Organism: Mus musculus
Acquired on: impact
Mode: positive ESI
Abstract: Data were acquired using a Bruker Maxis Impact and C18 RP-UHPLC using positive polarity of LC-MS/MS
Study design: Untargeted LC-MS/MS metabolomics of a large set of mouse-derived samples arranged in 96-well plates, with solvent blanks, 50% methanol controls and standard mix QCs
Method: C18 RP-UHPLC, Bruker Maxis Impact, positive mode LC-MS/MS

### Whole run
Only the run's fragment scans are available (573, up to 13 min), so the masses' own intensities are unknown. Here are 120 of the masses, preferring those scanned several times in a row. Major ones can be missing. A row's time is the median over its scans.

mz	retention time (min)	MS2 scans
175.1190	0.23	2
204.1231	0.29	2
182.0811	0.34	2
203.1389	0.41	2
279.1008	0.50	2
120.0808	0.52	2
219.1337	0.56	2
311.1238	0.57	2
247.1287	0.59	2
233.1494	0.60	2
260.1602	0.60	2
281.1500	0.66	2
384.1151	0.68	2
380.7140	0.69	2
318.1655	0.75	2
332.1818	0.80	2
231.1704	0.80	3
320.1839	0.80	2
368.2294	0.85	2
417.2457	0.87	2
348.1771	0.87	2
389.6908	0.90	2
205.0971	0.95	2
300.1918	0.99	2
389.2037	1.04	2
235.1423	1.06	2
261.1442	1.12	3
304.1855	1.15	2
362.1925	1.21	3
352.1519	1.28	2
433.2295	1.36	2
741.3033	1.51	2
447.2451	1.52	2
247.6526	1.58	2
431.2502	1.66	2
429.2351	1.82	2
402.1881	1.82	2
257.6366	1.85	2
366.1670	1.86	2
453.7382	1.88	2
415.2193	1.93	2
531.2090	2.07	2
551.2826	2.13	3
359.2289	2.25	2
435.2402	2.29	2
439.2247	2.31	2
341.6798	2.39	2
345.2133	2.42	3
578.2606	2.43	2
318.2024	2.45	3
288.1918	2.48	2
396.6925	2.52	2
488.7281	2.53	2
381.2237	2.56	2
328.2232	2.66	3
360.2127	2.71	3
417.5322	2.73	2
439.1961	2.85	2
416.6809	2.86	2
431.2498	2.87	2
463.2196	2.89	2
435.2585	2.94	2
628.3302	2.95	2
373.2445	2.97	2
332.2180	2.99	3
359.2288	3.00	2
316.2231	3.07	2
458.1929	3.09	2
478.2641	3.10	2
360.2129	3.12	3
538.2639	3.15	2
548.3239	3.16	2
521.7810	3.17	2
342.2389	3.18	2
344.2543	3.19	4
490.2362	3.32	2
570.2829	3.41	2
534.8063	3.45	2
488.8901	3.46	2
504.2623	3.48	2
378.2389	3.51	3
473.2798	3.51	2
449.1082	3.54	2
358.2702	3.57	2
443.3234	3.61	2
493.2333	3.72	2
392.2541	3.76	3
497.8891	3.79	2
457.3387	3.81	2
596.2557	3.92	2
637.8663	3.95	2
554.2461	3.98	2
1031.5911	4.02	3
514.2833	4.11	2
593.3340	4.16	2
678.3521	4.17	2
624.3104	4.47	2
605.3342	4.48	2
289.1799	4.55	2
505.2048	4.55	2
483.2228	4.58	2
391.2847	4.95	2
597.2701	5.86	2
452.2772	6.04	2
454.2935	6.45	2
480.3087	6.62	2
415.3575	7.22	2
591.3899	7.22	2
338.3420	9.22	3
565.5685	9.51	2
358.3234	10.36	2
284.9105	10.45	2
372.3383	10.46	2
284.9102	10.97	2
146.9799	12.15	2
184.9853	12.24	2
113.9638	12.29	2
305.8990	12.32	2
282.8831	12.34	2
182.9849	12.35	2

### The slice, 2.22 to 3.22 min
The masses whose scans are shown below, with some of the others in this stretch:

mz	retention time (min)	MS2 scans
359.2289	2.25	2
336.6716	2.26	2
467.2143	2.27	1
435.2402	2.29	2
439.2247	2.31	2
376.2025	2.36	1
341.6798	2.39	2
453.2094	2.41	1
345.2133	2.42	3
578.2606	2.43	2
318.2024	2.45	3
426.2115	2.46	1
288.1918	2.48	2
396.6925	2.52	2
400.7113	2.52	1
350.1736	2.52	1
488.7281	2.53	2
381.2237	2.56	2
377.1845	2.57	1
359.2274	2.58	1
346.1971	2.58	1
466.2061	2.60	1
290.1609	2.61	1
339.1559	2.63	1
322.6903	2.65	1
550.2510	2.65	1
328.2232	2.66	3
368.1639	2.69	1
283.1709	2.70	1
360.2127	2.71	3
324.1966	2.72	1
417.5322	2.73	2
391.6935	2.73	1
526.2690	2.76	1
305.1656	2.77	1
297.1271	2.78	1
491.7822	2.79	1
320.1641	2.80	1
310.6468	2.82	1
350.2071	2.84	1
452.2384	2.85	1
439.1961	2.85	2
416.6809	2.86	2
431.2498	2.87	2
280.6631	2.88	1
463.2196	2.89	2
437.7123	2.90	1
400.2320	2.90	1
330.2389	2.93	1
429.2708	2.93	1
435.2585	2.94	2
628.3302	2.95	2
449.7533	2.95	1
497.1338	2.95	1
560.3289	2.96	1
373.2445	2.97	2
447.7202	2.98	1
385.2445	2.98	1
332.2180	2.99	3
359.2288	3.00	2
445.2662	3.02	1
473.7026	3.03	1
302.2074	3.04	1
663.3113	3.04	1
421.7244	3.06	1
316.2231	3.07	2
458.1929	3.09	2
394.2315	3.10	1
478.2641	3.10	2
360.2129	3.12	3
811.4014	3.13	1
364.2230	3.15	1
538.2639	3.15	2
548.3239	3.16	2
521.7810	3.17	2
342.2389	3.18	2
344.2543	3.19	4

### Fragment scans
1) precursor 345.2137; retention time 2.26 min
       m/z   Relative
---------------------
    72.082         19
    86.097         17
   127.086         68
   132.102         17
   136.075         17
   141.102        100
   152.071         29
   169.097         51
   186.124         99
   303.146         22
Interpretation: C15H29N4O5+; most likely C15H28N4O5 as [M+H]+. No structure assigned.
Fragment ions: 86.097 C5H12N+; 127.086 C6H11N2O+; 132.102 C6H14NO2+; 141.102 C7H13N2O+; 152.071 C8H10NO2+; 169.097 C8H13N2O2+; 186.124 C8H16N3O2+
Ranked candidates for C15H28N4O5 [M+H]+: Asn-Val-Leu, CC(C)CC(NC(=O)C(NC(=O)C(N)CC(N)=O)C(C)C)C(=O)O 0.19; Asn-Val-Ile, CCC(C)C(NC(=O)C(NC(=O)C(N)CC(N)=O)C(C)C)C(=O)O 0.05; other 0.76

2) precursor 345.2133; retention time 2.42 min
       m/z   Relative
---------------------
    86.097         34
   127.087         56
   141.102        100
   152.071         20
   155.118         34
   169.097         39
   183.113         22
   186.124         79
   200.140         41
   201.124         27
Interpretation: C15H29N4O5+; most likely C15H28N4O5 as [M+H]+. No structure assigned.
Fragment ions: 86.097 C5H12N+; 127.087 C6H11N2O+; 141.102 C7H13N2O+; 152.071 C8H10NO2+; 155.118 C8H15N2O+; 169.097 C8H13N2O2+; 183.113 C9H15N2O2+; 186.124 C8H16N3O2+; 200.140 C9H18N3O2+; 201.124 C9H17N2O3+
Ranked candidates for C15H28N4O5 [M+H]+: Asn-Val-Leu, CC(C)CC(NC(=O)C(NC(=O)C(N)CC(N)=O)C(C)C)C(=O)O 0.19; Asn-Val-Ile, CCC(C)C(NC(=O)C(NC(=O)C(N)CC(N)=O)C(C)C)C(=O)O 0.05; other 0.76

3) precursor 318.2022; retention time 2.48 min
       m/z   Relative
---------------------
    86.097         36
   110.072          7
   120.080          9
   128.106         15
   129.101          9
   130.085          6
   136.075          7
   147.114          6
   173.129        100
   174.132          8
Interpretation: C14H28N3O5+; most likely C14H27N3O5 as [M+H]+. No structure assigned. Class: Carboxylic acids and derivatives.
Fragment ions: 86.097 C5H12N+; 110.072 C5H8N3+; 128.106 C7H14NO+; 129.101 C6H13N2O+; 173.129 C8H17N2O2+
Ranked candidates for C14H27N3O5 [M+H]+: Ser-Leu-Val, CC(C)CC(NC(=O)C(N)CO)C(=O)NC(C(=O)O)C(C)C 0.19; Ser-Ile-Val, CCC(C)C(NC(=O)C(N)CO)C(=O)NC(C(=O)O)C(C)C 0.11; other 0.70

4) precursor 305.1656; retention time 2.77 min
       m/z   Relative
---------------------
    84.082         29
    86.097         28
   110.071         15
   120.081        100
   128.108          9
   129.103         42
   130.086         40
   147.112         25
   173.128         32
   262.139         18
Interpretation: By mass alone: 130.086 C6H12NO2+, 129.103 C6H13N2O+, 110.071 C5H8N3+, 86.097 C5H12N+. Possible markers: 110.071 (histidine immonium), 86.097 (leucine or isoleucine immonium). No formula scored well. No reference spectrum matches.

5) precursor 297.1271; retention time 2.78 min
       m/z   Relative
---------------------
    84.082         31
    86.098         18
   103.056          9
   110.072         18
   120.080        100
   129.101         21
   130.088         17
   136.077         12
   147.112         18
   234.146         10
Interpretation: [M+H]+ of C14H20N2O3S; a weak lead is H-Met-Phe-OH, CSCCC(N)C(=O)NC(Cc1ccccc1)C(=O)O or something close to it. Class: Carboxylic acids and derivatives. A better scan would help confirm this.
Fragment ions: 84.082 C5H10N+; 129.101 C6H13N2O+; 147.112 C6H15N2O2+

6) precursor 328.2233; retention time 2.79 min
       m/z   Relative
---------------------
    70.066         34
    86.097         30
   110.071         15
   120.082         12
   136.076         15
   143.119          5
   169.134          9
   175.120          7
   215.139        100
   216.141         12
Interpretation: C16H30N3O4+; most likely C16H29N3O4 as [M+H]+. No structure assigned.
Fragment ions: 86.097 C5H12N+; 110.071 C5H8N3+; 143.119 C7H15N2O+; 169.134 C9H17N2O+; 215.139 C10H19N2O3+
Ranked candidates for C16H29N3O4 [M+H]+: Leu-Pro-Val, CC(C)CC(N)C(=O)N1CCCC1C(=O)NC(C(=O)O)C(C)C 0.27; Ile-Pro-Val, CCC(C)C(N)C(=O)N1CCCC1C(=O)NC(C(=O)O)C(C)C 0.23; other 0.50

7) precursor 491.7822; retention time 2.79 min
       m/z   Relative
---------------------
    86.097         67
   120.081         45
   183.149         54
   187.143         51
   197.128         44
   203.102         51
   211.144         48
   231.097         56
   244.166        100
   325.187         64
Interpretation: No formula scored well. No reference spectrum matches.

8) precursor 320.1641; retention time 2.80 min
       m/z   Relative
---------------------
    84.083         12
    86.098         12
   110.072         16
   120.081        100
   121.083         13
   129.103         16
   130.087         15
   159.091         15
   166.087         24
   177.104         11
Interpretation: C13H26N3O4S+; most likely C13H25N3O4S as [M+H]+. No structure assigned. A better scan would help confirm this.
Fragment ions: 110.072 C5H8N3+; 129.103 C6H13N2O+; 130.087 C6H12NO2+; 159.091 C10H11N2+; 166.087 C9H12NO2+

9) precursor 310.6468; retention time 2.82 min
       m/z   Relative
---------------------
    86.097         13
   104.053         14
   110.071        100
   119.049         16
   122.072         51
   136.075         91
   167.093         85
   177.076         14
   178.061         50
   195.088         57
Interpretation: By mass alone: 110.071 C5H8N3+. Possible markers: 110.071 (histidine immonium). No formula scored well. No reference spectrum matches.

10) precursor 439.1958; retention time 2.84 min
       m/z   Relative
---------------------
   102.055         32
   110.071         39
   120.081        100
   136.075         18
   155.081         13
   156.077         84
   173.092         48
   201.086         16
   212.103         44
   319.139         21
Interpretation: By mass alone: 173.092 C7H13N2O3+, 156.077 C6H10N3O2+, 110.071 C5H8N3+, 102.055 C4H8NO2+. Possible markers: 110.071 (histidine immonium). No formula scored well. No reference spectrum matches.

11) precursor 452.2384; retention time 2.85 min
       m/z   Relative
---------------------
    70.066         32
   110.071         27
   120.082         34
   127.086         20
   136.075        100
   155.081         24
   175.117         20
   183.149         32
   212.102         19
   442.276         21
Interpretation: Ion formula probably C20H35N3NaO7+. This ion alone may not settle the call.
Fragment ions: 70.066 C4H8N+; 110.071 C5H8N3+; 127.086 C6H11N2O+; 155.081 C7H11N2O2+; 183.149 C10H19N2O+

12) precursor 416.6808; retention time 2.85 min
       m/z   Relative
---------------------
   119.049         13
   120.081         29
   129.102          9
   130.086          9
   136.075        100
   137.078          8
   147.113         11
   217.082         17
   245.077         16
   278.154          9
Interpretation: By mass alone: 147.113 C6H15N2O2+, 129.102 C6H13N2O+. No formula scored well. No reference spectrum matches.

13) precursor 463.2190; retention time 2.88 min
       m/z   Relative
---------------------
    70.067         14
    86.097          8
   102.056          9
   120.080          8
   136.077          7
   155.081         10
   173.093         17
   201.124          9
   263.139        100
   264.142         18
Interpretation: C22H31N4O7+; most likely C22H30N4O7 as [M+H]+. No structure assigned.
Fragment ions: 86.097 C5H12N+; 102.056 C4H8NO2+; 155.081 C7H11N2O2+; 173.093 C7H13N2O3+; 201.124 C9H17N2O3+; 263.139 C14H19N2O3+
Ranked candidates for C22H30N4O7 [M+H]+: CC(NC(=O)C(N)CCC(=O)O)C(=O)N1CCCC1C(=O)NC(Cc1ccccc1)C(=O)O (in silico) 0.15; CC(N)C(=O)NC(CCC(=O)O)C(=O)N1CCCC1C(=O)NC(Cc1ccccc1)C(=O)O (in silico) 0.03; other 0.82

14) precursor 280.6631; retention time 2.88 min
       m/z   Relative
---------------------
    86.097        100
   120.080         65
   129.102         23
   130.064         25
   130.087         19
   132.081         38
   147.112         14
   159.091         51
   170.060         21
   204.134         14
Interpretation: No formula scored well. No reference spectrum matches.

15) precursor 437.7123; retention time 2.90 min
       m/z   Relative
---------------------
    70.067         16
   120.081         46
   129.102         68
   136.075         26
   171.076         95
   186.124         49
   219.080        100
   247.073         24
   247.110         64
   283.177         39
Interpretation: By mass alone: 171.076 C7H11N2O3+, 129.102 C6H13N2O+. No formula scored well. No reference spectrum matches.

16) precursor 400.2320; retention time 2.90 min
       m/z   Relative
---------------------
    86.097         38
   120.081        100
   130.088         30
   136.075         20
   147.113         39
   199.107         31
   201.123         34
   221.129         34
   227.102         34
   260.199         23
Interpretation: By mass alone: 147.113 C6H15N2O2+, 86.097 C5H12N+. Possible markers: 86.097 (leucine or isoleucine immonium). No formula scored well. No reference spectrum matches.

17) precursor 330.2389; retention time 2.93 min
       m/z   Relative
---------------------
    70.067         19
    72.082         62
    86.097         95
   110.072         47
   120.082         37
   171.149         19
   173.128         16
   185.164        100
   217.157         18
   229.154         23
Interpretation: Composition C16H32N3O4+; not identified further. A better scan would help confirm this.

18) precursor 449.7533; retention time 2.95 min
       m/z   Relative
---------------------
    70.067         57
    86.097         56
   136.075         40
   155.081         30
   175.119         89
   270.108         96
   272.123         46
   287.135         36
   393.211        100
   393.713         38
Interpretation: By mass alone: 155.081 C7H11N2O2+. No formula scored well. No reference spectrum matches.

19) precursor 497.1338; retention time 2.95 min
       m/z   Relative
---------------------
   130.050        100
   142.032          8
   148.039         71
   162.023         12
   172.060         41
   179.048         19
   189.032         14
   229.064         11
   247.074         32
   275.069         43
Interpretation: C20H25N4O9S+; most likely C20H24N4O9S as [M+H]+. No structure assigned. Class: Carboxylic acids and derivatives.
Fragment ions: 130.050 C5H8NO3+; 142.032 C6H8NOS+; 148.039 C8H6NO2+; 172.060 C7H10NO4+; 189.032 C6H9N2O3S+
Ranked candidates for C20H24N4O9S [M+H]+: CC(=O)NC(CCC(=O)NC(CSC(=O)c1ccccc1NC=O)C(=O)NCC(=O)O)C(=O)O (in silico) 0.10; other 0.90

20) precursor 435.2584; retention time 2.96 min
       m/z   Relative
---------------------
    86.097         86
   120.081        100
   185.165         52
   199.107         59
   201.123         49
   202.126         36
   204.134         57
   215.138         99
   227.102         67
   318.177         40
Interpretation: No formula scored well. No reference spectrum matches.

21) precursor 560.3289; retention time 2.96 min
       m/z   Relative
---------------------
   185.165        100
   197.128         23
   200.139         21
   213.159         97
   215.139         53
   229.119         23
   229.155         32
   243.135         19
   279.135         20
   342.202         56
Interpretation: [M+H]+ of C25H45N5O9; a weak lead is CCC(C)C(NC(=O)C(NC(=O)C(CC(C)C)NC(=O)C(N)CCC(=O)O)C(C)C)C(=O)NC(CO)C(=O)O or something close to it.
Fragment ions: 185.165 C10H21N2O+; 197.128 C10H17N2O2+; 200.139 C9H18N3O2+; 213.159 C11H21N2O2+; 215.139 C10H19N2O3+; 229.119 C10H17N2O4+; 229.155 C11H21N2O3+; 279.135 C14H19N2O4+; 342.202 C16H28N3O5+

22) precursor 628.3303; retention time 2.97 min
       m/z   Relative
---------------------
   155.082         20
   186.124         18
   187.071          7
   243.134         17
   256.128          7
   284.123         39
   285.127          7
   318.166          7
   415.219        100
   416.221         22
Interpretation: C27H46N7O10+; most likely C27H45N7O10 as [M+H]+. No structure assigned.
Fragment ions: 155.082 C7H11N2O2+; 186.124 C8H16N3O2+; 187.071 C7H11N2O4+; 243.134 C11H19N2O4+; 284.123 C12H18N3O5+; 415.219 C18H31N4O7+
Ranked candidates for C27H45N7O10 [M+H]+: CCC(C)C(NC(=O)C(CCC(=O)O)NC(=O)CNC(=O)C1CCCN1C(=O)C(NC(=O)C(N)CC(N)=O)C(C)C)C(=O)O (in silico) 0.08; CC(C)CC(NC(=O)C(CCC(=O)O)NC(=O)CNC(=O)C1CCCN1C(=O)C(NC(=O)C(N)CC(N)=O)C(C)C)C(=O)O (in silico) 0.03; other 0.89

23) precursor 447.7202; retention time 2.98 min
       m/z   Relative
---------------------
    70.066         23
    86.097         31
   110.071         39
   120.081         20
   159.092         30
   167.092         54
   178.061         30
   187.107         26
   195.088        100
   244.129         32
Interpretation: By mass alone: 159.092 C10H11N2+, 110.071 C5H8N3+. Possible markers: 159.092 (tryptophan immonium), 110.071 (histidine immonium). No formula scored well. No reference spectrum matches.

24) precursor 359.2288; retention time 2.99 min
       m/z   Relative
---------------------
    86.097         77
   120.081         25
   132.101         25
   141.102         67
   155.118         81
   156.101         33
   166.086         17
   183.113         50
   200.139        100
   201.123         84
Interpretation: [M+H]+ of C16H30N4O5; a weak lead is Asn-Ile-Leu, CCC(C)C(NC(=O)C(N)CC(N)=O)C(=O)NC(CC(C)C)C(=O)O or something close to it. Class: Polypeptides.
Fragment ions: 86.097 C5H12N+; 132.101 C6H14NO2+; 141.102 C7H13N2O+; 155.118 C8H15N2O+; 156.101 C8H14NO2+; 166.086 C9H12NO2+; 183.113 C9H15N2O2+; 200.139 C9H18N3O2+; 201.123 C9H17N2O3+

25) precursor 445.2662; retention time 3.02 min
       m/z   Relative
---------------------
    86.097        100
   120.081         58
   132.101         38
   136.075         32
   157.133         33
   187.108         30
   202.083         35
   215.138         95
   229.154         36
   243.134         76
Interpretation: C20H37N4O7+; most likely C20H36N4O7 as [M+H]+. No structure assigned.
Fragment ions: 86.097 C5H12N+; 132.101 C6H14NO2+; 157.133 C8H17N2O+; 187.108 C8H15N2O3+; 229.154 C11H21N2O3+; 243.134 C11H19N2O4+

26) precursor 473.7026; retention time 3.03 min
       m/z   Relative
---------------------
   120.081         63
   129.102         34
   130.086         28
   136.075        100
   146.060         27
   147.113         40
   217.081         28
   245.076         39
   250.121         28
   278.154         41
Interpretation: By mass alone: 130.086 C6H12NO2+, 129.102 C6H13N2O+. No formula scored well. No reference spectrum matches.

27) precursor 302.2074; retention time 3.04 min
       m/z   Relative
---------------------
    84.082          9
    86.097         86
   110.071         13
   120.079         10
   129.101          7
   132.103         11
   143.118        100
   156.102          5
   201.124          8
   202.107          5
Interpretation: Ion formula probably C14H28N3O4+.
Fragment ions: 86.097 C5H12N+; 110.071 C5H8N3+; 132.103 C6H14NO2+; 143.118 C7H15N2O+; 156.102 C8H14NO2+; 201.124 C9H17N2O3+; 202.107 C9H16NO4+

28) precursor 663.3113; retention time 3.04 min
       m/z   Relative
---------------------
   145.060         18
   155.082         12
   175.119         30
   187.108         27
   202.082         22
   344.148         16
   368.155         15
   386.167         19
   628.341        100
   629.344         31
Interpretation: By mass alone: 145.060 C5H9N2O3+. No formula scored well. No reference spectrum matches.

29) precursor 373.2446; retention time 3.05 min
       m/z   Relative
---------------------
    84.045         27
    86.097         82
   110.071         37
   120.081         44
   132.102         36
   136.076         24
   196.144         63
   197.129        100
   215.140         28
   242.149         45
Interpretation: C17H33N4O5+; most likely C17H32N4O5 as [M+H]+. No structure assigned.
Fragment ions: 84.045 C4H6NO+; 86.097 C5H12N+; 110.071 C5H8N3+; 132.102 C6H14NO2+; 196.144 C10H18N3O+; 197.129 C10H17N2O2+; 215.140 C10H19N2O3+; 242.149 C11H20N3O3+

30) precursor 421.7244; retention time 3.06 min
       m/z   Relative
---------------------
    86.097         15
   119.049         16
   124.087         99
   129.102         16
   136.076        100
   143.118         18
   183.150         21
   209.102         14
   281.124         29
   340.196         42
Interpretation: By mass alone: 143.118 C7H15N2O+, 124.087 C6H10N3+, 86.097 C5H12N+. Possible markers: 86.097 (leucine or isoleucine immonium). No formula scored well. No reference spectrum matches.

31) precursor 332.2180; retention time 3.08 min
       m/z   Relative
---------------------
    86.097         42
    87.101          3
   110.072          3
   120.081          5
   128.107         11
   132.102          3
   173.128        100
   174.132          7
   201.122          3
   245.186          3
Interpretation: C15H30N3O5+; most likely C15H29N3O5 as [M+H]+. No structure assigned. Class: Carboxylic acids and derivatives.
Fragment ions: 86.097 C5H12N+; 128.107 C7H14NO+; 173.128 C8H17N2O2+
Ranked candidates for C15H29N3O5 [M+H]+: Ser-Ile-Ile, CCC(C)C(NC(=O)C(NC(=O)C(N)CO)C(C)CC)C(=O)O 0.16; Ser-Ile-Leu, CCC(C)C(NC(=O)C(N)CO)C(=O)NC(CC(C)C)C(=O)O 0.10; Ser-Leu-Leu, CC(C)CC(NC(=O)C(CC(C)C)NC(=O)C(N)CO)C(=O)O 0.04; Ser-Leu-Ile, CCC(C)C(NC(=O)C(CC(C)C)NC(=O)C(N)CO)C(=O)O 0.04; other 0.66

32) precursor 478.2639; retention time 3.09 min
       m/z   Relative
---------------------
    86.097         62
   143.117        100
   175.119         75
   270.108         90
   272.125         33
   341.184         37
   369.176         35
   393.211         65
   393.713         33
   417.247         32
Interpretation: Ion formula probably C21H37N5NaO6+. This ion alone may not settle the call.
Fragment ions: 86.097 C5H12N+; 143.117 C7H15N2O+; 175.119 C6H15N4O2+; 270.108 C11H16N3O5+; 341.184 C18H26N2NaO3+; 369.176 C16H25N4O6+; 393.211 C17H30N4NaO5+; 417.247 C20H34N4NaO4+

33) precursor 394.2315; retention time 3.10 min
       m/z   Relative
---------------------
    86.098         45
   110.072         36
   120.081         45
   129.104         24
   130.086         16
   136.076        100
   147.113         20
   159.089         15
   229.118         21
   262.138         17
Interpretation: C20H32N3O5+; most likely C20H31N3O5 as [M+H]+. No structure assigned. A better scan would help confirm this.
Fragment ions: 110.072 C5H8N3+; 130.086 C6H12NO2+; 147.113 C6H15N2O2+; 229.118 C10H17N2O4+
Ranked candidates for C20H31N3O5 [M+H]+: Tyr-Val-Leu, CC(C)CC(NC(=O)C(NC(=O)C(N)Cc1ccc(O)cc1)C(C)C)C(=O)O 0.08; Tyr-Val-Ile, CCC(C)C(NC(=O)C(NC(=O)C(N)Cc1ccc(O)cc1)C(C)C)C(=O)O 0.05; Tyr-Leu-Val, CC(C)CC(NC(=O)C(N)Cc1ccc(O)cc1)C(=O)NC(C(=O)O)C(C)C 0.03; other 0.84

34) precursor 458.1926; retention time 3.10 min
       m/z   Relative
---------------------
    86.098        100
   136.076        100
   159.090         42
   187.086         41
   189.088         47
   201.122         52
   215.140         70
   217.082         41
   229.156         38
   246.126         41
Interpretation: C23H28N3O7+; most likely C23H27N3O7 as [M+H]+. No structure assigned. A better scan would help confirm this.
Fragment ions: 187.086 C11H11N2O+; 201.122 C9H17N2O3+; 215.140 C10H19N2O3+; 217.082 C8H13N2O5+; 229.156 C11H21N2O3+
Ranked candidates for C23H27N3O7 [M+H]+: Tyr-Glu-Phe, NC(Cc1ccc(O)cc1)C(=O)NC(CCC(=O)O)C(=O)NC(Cc1ccccc1)C(=O)O 0.46; Glu-Tyr-Phe, NC(CCC(=O)O)C(=O)NC(Cc1ccc(O)cc1)C(=O)NC(Cc1ccccc1)C(=O)O 0.07; other 0.47

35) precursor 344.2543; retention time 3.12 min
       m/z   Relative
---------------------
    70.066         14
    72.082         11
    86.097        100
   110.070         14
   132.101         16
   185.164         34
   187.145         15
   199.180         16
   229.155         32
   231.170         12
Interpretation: C17H34N3O4+; most likely C17H33N3O4 as [M+H]+. No structure assigned.
Fragment ions: 70.066 C4H8N+; 86.097 C5H12N+; 110.070 C5H8N3+; 132.101 C6H14NO2+; 185.164 C10H21N2O+; 187.145 C9H19N2O2+; 199.180 C11H23N2O+; 229.155 C11H21N2O3+; 231.170 C11H23N2O3+

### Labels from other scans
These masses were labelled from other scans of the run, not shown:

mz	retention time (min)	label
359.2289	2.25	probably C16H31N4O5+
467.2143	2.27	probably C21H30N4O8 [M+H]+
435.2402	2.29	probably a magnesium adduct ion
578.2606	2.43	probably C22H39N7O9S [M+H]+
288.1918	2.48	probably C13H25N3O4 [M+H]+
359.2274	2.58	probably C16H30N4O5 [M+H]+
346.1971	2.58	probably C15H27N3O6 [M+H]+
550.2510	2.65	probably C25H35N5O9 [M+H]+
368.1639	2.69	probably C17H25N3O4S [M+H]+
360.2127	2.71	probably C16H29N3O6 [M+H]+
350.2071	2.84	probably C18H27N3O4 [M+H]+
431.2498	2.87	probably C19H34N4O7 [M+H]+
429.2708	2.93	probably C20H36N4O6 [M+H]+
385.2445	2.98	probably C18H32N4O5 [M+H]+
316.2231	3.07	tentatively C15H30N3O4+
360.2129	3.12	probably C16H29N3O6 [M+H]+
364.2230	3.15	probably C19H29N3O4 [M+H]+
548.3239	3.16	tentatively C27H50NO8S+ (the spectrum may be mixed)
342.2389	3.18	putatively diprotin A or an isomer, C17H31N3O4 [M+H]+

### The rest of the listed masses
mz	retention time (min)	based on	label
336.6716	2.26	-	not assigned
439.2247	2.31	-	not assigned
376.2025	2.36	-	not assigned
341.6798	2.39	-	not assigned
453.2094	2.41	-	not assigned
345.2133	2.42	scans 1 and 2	probably C15H28N4O5 [M+H]+
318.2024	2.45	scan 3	probably C14H27N3O5 [M+H]+
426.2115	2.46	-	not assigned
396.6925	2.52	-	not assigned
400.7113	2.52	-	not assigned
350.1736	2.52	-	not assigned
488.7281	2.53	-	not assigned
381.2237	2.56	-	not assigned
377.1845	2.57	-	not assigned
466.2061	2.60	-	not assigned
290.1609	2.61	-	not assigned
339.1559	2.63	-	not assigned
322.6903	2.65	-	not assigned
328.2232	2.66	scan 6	probably C16H29N3O4 [M+H]+
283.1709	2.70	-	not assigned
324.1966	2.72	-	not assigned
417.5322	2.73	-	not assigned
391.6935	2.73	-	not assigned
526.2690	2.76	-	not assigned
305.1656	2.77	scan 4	not assigned
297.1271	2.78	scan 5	tentatively H-Met-Phe-OH or an isomer, C14H20N2O3S [M+H]+
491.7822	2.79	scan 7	not assigned
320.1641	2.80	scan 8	probably C13H25N3O4S [M+H]+
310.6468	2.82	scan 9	not assigned
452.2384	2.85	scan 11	tentatively C20H35N3NaO7+
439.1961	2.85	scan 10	not assigned
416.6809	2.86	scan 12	not assigned
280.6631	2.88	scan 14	not assigned
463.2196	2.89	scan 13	probably C22H30N4O7 [M+H]+
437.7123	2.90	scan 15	not assigned
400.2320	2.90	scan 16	not assigned
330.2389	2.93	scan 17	probably C16H32N3O4+
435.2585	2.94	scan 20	not assigned
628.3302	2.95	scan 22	probably C27H45N7O10 [M+H]+
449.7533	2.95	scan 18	not assigned
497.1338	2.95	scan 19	probably C20H24N4O9S [M+H]+
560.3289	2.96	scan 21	tentatively CCC(C)C(NC(=O)C(NC(=O)C(CC(C)C)NC(=O)C(N)CCC(=O)O)C(C)C)C(=O)NC(CO)C(=O)O or an isomer, C25H45N5O9 [M+H]+
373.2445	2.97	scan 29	probably C17H32N4O5 [M+H]+
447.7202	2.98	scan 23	not assigned
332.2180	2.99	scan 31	probably C15H29N3O5 [M+H]+
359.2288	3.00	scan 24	tentatively Asn-Ile-Leu or an isomer, C16H30N4O5 [M+H]+
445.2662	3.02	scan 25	probably C20H36N4O7 [M+H]+
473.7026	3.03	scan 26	not assigned
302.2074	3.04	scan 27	tentatively C14H28N3O4+
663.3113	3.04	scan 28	not assigned
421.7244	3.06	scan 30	not assigned
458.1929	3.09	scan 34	probably C23H27N3O7 [M+H]+
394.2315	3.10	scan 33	probably C20H31N3O5 [M+H]+
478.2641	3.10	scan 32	tentatively C21H37N5NaO6+
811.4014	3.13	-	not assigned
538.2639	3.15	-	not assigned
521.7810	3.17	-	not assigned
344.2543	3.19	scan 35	probably C17H33N3O4 [M+H]+